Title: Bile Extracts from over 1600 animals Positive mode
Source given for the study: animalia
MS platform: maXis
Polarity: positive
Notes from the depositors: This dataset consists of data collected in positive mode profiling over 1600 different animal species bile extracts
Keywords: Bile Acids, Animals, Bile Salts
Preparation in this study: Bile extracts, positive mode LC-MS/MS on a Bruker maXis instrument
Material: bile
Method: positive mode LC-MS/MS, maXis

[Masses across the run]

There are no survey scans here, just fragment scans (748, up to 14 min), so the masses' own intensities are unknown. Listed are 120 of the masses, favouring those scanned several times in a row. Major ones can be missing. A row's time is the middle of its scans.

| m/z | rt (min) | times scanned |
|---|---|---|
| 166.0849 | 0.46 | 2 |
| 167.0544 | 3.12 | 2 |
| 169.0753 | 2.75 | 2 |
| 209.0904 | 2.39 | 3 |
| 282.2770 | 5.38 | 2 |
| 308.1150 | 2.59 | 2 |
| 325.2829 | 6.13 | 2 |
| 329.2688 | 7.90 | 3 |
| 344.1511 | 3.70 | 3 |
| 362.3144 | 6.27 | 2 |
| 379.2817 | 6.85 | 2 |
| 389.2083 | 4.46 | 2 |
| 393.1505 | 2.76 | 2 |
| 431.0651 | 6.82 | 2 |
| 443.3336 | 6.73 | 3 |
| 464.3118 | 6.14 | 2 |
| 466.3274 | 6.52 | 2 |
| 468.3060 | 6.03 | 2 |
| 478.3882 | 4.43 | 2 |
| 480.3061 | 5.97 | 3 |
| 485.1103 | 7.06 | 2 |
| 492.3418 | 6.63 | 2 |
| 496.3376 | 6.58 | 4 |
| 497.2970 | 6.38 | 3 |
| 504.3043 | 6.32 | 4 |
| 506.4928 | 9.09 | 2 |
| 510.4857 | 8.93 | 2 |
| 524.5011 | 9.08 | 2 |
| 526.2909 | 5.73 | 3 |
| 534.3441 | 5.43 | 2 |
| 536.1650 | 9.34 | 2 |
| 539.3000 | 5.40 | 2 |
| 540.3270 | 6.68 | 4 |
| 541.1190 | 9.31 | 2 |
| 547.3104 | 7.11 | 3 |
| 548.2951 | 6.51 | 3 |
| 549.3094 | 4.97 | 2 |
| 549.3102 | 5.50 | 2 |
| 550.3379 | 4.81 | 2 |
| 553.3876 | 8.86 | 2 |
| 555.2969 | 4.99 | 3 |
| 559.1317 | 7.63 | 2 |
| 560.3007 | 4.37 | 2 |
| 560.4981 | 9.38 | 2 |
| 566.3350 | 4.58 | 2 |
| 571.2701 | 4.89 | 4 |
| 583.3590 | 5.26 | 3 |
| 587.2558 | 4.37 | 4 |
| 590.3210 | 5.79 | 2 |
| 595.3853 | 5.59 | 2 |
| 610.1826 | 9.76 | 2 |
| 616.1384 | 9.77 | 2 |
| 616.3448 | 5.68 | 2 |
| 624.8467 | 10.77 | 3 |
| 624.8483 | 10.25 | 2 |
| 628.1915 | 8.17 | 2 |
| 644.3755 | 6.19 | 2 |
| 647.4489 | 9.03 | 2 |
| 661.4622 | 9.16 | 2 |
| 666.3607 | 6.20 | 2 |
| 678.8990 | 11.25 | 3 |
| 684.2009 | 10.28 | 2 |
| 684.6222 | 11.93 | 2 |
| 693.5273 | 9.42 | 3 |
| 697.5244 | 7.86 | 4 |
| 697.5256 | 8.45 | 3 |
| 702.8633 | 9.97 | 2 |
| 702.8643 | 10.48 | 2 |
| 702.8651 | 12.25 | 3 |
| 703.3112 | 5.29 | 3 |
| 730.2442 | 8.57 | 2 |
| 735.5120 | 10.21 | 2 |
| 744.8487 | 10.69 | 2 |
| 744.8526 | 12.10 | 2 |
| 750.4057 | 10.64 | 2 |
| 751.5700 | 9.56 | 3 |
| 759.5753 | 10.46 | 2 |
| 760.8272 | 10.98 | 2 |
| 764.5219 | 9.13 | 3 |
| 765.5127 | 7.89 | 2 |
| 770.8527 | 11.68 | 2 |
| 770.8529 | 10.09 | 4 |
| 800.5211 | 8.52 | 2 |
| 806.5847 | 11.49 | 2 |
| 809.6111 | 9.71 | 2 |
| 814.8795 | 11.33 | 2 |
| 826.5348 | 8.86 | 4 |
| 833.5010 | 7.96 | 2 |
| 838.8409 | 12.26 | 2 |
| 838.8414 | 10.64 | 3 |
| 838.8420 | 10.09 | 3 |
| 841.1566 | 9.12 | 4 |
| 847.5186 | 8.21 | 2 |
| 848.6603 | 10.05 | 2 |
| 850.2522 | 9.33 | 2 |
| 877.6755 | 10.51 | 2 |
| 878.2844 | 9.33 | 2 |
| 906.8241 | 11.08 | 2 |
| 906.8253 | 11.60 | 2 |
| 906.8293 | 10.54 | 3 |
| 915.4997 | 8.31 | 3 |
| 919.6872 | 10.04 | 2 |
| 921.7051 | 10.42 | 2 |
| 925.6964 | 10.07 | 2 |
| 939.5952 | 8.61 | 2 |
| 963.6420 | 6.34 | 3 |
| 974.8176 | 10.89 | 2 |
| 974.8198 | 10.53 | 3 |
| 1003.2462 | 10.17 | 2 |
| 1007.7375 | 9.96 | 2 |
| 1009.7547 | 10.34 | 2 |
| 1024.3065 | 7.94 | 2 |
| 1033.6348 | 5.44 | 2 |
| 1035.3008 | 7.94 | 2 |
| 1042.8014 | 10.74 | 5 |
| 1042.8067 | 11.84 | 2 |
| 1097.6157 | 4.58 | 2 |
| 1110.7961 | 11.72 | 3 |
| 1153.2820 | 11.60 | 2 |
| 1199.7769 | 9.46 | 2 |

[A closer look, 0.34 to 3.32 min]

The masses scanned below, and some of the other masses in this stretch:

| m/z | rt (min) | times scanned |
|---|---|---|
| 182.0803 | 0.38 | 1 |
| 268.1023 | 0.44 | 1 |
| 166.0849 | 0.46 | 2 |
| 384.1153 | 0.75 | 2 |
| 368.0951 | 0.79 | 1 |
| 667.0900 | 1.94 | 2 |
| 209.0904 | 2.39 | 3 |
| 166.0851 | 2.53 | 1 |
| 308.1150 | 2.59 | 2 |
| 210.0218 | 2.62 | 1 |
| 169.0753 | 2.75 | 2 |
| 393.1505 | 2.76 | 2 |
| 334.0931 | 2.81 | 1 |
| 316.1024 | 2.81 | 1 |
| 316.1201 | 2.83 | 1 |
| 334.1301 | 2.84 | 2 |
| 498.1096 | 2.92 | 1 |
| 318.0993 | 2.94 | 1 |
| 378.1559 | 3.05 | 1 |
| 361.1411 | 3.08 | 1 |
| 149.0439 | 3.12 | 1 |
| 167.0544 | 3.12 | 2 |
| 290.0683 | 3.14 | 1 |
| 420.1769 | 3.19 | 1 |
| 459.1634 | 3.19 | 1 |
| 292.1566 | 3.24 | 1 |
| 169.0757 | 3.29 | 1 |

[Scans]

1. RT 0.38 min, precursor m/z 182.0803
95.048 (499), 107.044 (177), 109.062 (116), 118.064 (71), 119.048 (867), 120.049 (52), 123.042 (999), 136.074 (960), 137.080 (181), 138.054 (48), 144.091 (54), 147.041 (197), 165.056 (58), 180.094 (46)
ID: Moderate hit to Tyrosine, NC(Cc1ccc(O)cc1)C(=O)O; C9H11NO3 as [M+H]+. The formula is firmer than the structure. Belongs to Organic acids and derivatives > Carboxylic acids and derivatives.

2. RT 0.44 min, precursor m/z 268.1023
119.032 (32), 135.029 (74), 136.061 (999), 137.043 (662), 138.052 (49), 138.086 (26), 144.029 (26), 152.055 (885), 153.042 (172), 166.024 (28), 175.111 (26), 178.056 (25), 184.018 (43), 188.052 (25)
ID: Neutral losses: C5H8O4 to 136.061. Likely Adenosine, Nc1ncnc2c1ncn2C1OC(CO)C(O)C1O or a close isomer (C10H13N5O4, [M+H]+). Estimated probability 0.78.
Possible structures for C10H13N5O4 [M+H]+ (probability): Adenosine, Nc1ncnc2c1ncn2C1OC(CO)C(O)C1O 0.39; not listed 0.61

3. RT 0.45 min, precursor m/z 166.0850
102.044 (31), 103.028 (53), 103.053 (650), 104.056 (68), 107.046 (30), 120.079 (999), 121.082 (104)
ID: C9H11NO2, seen as [M+H]+; assigned to Phenylalanine, NC(Cc1ccccc1)C(=O)O. Estimated probability 0.92. Class: Carboxylic acids and derivatives.
Possible structures for C9H11NO2 [M+H]+ (probability): Phenylalanine, NC(Cc1ccccc1)C(=O)O 0.92; not listed 0.08

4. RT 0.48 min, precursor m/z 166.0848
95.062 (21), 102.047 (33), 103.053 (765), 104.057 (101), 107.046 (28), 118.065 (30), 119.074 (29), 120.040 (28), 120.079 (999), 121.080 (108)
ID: Peaks explained: 120.079 C8H10N+, 103.053 C8H7+. C9H11NO2, seen as [M+H]+; assigned to Phenylalanine, NC(Cc1ccccc1)C(=O)O. Estimated probability 0.92.
Possible structures for C9H11NO2 [M+H]+ (probability): Phenylalanine, NC(Cc1ccccc1)C(=O)O 0.92; not listed 0.08

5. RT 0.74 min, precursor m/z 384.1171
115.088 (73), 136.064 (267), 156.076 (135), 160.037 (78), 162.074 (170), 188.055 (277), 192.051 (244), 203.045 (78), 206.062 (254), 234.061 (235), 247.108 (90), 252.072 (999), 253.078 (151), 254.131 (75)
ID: [M+H]+ of C14H17N5O8. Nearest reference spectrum S-N6-succinyladenosine, O=C(O)CC(Nc1ncnc2c1ncn2C1OC(CO)C(O)C1O)C(=O)O; the fit is partial, so an isomer is as likely. (Nucleosides, nucleotides, and analogues > Purine nucleosides)

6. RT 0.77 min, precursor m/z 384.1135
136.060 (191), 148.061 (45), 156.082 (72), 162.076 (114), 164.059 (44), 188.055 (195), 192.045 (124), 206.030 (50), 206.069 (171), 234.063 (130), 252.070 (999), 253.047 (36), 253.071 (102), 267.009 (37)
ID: Fragment formulas: 206.069 C13H8N3+, 148.061 C6H6N5+. Tentative: S-N6-succinyladenosine (C14H17N5O8, [M+H]+), O=C(O)CC(Nc1ncnc2c1ncn2C1OC(CO)C(O)C1O)C(=O)O, or a close isomer.

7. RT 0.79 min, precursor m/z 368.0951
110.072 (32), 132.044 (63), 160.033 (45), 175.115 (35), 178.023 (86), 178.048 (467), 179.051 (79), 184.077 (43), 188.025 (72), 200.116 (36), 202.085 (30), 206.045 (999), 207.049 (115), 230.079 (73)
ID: Likely formula C16H17NO9 ([M+H]+, ion C16H18NO9+). Estimated probability 0.94.
Possible structures for C16H17NO9 [M+H]+ (probability): Xanthurenate-8-O-glucoside, O=C(O)c1cc(O)c2cccc(OC3OC(CO)C(O)C(O)C3O)c2n1 0.18; O=C(O)c1cc(OC2OC(CO)C(O)C(O)C2O)c2cccc(O)c2n1 0.03; not listed 0.79

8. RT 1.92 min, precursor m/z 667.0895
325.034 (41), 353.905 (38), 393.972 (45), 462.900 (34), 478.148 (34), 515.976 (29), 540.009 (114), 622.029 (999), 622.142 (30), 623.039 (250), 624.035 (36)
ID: Neutral losses: C2H7N to 622.029. No formula scored well. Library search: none.

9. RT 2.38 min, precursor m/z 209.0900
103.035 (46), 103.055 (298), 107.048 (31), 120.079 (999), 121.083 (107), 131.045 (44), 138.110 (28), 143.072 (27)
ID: Fragments: 131.045 C4H7N2O3+, 120.079 C8H10N+, 103.055 C8H7+. Likely formula C10H12N2O3 ([M+H]+, ion C10H13N2O3+). Estimated probability 0.97. Class: Carboxylic acids and derivatives.
Possible structures for C10H12N2O3 [M+H]+ (probability): N-carbamoylphenylalanine, NC(=O)NC(Cc1ccccc1)C(=O)O 0.46; not listed 0.54

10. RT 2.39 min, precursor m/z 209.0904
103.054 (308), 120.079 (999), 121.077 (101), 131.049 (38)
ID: Fragments: 120.079 C8H10N+, 103.054 C8H7+. Likely formula C10H12N2O3 ([M+H]+, ion C10H13N2O3+). Estimated probability 0.95. Class: Carboxylic acids and derivatives.
Possible structures for C10H12N2O3 [M+H]+ (probability): N-carbamoylphenylalanine, NC(=O)NC(Cc1ccccc1)C(=O)O 0.46; not listed 0.54

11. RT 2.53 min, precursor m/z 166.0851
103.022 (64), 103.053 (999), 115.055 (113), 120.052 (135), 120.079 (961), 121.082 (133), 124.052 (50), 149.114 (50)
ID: Fragment formulas: 120.079 C8H10N+, 103.053 C8H7+. C9H11NO2, seen as [M+H]+; assigned to Phenylalanine, NC(Cc1ccccc1)C(=O)O. Estimated probability 0.90. Class: Carboxylic acids and derivatives.
Possible structures for C9H11NO2 [M+H]+ (probability): Phenylalanine, NC(Cc1ccccc1)C(=O)O 0.90; not listed 0.10

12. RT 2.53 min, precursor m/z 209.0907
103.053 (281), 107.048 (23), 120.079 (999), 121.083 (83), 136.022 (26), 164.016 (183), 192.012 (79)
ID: Best ion formula, uncertain: C10H13N2O3+. This ion alone may not settle the call. Estimated probability 0.87.

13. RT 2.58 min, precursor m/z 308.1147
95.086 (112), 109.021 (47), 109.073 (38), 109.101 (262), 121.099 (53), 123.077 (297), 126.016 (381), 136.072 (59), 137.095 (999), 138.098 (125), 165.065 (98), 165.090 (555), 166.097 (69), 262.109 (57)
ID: Small ions: 109.101 C8H13+, 95.086 C7H11+. No formula scored well. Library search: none.

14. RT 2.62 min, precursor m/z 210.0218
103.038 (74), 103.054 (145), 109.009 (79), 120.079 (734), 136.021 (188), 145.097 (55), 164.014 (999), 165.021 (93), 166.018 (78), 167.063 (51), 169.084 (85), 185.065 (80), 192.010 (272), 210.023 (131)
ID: Neutral losses: H2O to 192.010, C2H2O3 to 136.021. Likely formula C9H7NO3S ([M+H]+, ion C9H8NO3S+). Estimated probability 0.76.

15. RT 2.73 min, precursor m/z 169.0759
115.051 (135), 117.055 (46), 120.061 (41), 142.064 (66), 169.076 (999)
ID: Neutral losses: HCN to 142.064. Likely formula C11H8N2 ([M+H]+, ion C11H9N2+).

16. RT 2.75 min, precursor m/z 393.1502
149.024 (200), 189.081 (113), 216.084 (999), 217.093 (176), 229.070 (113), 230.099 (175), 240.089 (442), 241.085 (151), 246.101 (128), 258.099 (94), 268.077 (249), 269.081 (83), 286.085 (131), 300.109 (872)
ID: Fragment formulas: 300.109 C14H14N5O3+, 216.084 C9H14NO5+. [M+H]+ of C16H20N6O6; best candidate, uncertain: COC(=O)NC(C(=O)OC)C(O)Cc1c(C)nc2n(C)c3nc[nH]c3c(=O)n12. Estimated probability 0.62.
Possible structures for C16H20N6O6 [M+H]+ (probability): COC(=O)NC(C(=O)OC)C(O)Cc1c(C)nc2n(C)c3nc[nH]c3c(=O)n12 0.62; COC(=O)NC(CC(O)c1c(C)nc2n(C)c3nc[nH]c3c(=O)n12)C(=O)OC (in silico) 0.03; not listed 0.35

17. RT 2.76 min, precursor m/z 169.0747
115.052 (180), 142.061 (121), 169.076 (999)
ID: The ion is C11H9N2+. A better scan would help confirm this.

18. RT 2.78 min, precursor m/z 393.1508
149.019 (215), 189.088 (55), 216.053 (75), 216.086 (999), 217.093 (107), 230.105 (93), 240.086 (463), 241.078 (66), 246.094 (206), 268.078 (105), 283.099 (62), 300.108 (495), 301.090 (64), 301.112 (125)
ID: [M+H]+ of C16H20N6O6; best candidate, uncertain: COC(=O)NC(C(=O)OC)C(O)Cc1c(C)nc2n(C)c3nc[nH]c3c(=O)n12. Estimated probability 0.60.
Possible structures for C16H20N6O6 [M+H]+ (probability): COC(=O)NC(C(=O)OC)C(O)Cc1c(C)nc2n(C)c3nc[nH]c3c(=O)n12 0.60; COC(=O)NC(CC(O)c1c(C)nc2n(C)c3nc[nH]c3c(=O)n12)C(=O)OC (in silico) 0.03; not listed 0.37

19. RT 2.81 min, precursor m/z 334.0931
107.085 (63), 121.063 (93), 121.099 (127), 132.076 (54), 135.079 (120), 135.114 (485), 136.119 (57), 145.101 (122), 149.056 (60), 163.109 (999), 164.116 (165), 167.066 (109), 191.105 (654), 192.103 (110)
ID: Small ions: 145.101 C11H13+, 107.085 C8H11+. No formula scored well. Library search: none.

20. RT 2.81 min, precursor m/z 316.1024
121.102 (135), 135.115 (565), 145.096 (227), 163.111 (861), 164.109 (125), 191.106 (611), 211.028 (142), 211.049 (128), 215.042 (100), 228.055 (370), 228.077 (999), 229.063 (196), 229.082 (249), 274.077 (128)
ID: Small ions: 145.096 C6H13N2O2+. No formula scored well. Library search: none.

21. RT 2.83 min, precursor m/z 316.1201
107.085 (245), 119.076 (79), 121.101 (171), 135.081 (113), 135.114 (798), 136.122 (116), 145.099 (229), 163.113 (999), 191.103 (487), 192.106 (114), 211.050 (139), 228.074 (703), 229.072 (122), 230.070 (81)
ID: Best ion formula, uncertain: C14H22NO5S+. This ion alone may not settle the call.

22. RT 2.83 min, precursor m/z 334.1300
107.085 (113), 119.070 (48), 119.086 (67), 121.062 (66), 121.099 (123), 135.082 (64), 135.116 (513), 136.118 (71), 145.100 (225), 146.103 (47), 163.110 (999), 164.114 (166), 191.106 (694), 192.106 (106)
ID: Fragments: 191.106 C12H15O2+, 163.110 C11H15O+, 145.100 C11H13+, 135.116 C10H15+, 121.099 C9H13+, 107.085 C8H11+. Best ion formula, uncertain: C14H24NO6S+. Estimated probability 0.74.

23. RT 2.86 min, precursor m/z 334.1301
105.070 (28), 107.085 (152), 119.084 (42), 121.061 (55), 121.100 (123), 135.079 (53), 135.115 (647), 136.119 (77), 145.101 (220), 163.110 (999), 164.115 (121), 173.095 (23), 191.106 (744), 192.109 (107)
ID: Best ion formula, uncertain: C14H24NO6S+. Estimated probability 0.74.

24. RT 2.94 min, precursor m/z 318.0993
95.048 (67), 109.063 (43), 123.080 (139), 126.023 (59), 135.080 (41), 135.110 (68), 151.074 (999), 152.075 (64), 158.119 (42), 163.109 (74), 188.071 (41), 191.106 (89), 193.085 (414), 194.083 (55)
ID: Fragment formulas: 193.085 C11H13O3+, 191.106 C12H15O2+, 163.109 C11H15O+, 151.074 C9H11O2+, 123.080 C8H11O+, 95.048 C6H7O+. Best ion formula, uncertain: C13H20NO6S+. Estimated probability 0.82.

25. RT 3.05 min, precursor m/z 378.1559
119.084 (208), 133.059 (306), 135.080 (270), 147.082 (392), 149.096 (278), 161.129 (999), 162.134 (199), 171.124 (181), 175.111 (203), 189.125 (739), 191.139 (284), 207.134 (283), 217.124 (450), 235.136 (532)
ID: No formula scored well. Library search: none.

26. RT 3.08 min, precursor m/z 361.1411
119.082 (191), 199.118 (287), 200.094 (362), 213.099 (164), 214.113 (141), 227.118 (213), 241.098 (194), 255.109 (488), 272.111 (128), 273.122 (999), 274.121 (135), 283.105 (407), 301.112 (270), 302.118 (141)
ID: Likely formula C18H20N2O6 ([M+H]+, ion C18H21N2O6+). Estimated probability 0.81.

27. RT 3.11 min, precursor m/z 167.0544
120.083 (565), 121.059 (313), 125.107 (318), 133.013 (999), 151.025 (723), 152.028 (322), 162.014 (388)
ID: Best ion formula, uncertain: C5H11O6+. A better scan would help confirm this. Much of the strong signal is not assigned to this ion.

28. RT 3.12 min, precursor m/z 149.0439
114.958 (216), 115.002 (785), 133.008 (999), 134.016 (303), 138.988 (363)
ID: Best ion formula, uncertain: C4H6N4NaO+. A better scan would help confirm this. Much of the strong signal is not assigned to this ion.

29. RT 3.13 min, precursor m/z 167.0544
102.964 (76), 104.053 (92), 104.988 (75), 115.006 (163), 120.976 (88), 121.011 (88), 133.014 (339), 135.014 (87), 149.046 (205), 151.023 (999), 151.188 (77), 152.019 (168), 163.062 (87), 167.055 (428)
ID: Best ion formula, uncertain: C6H7N4O2+. A better scan would help confirm this. Estimated probability 0.60.
Possible structures for C6H6N4O2 [M+H]+ (probability): 1-Methylxanthine, Cn1c(=O)[nH]c2nc[nH]c2c1=O 0.15; not listed 0.85

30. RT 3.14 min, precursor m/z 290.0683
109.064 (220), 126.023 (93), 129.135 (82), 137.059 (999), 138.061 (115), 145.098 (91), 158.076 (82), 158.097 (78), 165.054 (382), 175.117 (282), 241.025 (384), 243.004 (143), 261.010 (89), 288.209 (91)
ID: Best ion formula, uncertain: C11H16NO6S+. Estimated probability 0.56.

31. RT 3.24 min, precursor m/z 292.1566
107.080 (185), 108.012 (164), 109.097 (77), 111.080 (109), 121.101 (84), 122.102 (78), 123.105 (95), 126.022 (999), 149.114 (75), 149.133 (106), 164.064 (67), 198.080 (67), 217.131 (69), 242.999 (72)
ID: Peaks explained: 149.133 C11H17+, 126.022 C2H8NO3S+, 121.101 C9H13+, 111.080 C7H11O+. Tentatively the lipid FA 11:1 amide of taurine (C13H25NO4S, [M+H]+). Estimated probability 0.76.

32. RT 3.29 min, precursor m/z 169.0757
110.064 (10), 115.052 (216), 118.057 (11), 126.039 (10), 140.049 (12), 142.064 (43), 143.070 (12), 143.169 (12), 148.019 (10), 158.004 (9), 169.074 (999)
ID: Neutral losses: HCN to 142.064. The ion is C11H9N2+. A better scan would help confirm this.

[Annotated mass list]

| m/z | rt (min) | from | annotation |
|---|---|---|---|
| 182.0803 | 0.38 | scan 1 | tentatively Tyrosine or an isomer, C9H11NO3 [M+H]+ |
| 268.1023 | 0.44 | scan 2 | likely Adenosine or an isomer, C10H13N5O4 [M+H]+ |
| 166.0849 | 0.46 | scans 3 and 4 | Phenylalanine, C9H11NO2 [M+H]+ |
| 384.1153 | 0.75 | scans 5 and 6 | tentatively S-N6-succinyladenosine or an isomer, C14H17N5O8 [M+H]+ |
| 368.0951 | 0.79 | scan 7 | probably C16H17NO9 [M+H]+ |
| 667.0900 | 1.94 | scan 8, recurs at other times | not assigned (perhaps background, or a peak's tail) |
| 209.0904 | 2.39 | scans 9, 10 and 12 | probably C10H12N2O3 [M+H]+ |
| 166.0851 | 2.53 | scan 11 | Phenylalanine, C9H11NO2 [M+H]+ |
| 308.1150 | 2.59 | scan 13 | not assigned |
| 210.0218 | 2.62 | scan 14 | probably C9H7NO3S [M+H]+ |
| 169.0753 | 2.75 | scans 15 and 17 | probably C11H8N2 [M+H]+ |
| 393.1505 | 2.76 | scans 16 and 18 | tentatively COC(=O)NC(C(=O)OC)C(O)Cc1c(C)nc2n(C)c3nc[nH]c3c(=O)n12, C16H20N6O6 [M+H]+ |
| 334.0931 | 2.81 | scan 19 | not assigned |
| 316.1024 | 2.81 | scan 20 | not assigned |
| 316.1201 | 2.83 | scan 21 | tentatively C14H22NO5S+ |
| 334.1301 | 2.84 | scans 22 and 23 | tentatively C14H24NO6S+ |
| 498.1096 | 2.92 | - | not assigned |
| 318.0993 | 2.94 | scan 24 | tentatively C13H20NO6S+ |
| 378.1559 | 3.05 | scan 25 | not assigned |
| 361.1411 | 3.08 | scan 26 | probably C18H20N2O6 [M+H]+ |
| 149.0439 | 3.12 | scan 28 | tentatively C4H6N4NaO+ (the spectrum may be mixed) |
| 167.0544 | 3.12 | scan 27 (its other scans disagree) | tentatively C5H11O6+ (the spectrum may be mixed) |
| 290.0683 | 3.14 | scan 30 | tentatively C11H16NO6S+ |
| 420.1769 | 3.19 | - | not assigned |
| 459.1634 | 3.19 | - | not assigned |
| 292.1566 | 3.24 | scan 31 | tentatively FA 11:1 amide of taurine, C13H25NO4S [M+H]+ |
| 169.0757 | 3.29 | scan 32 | probably C11H9N2+ |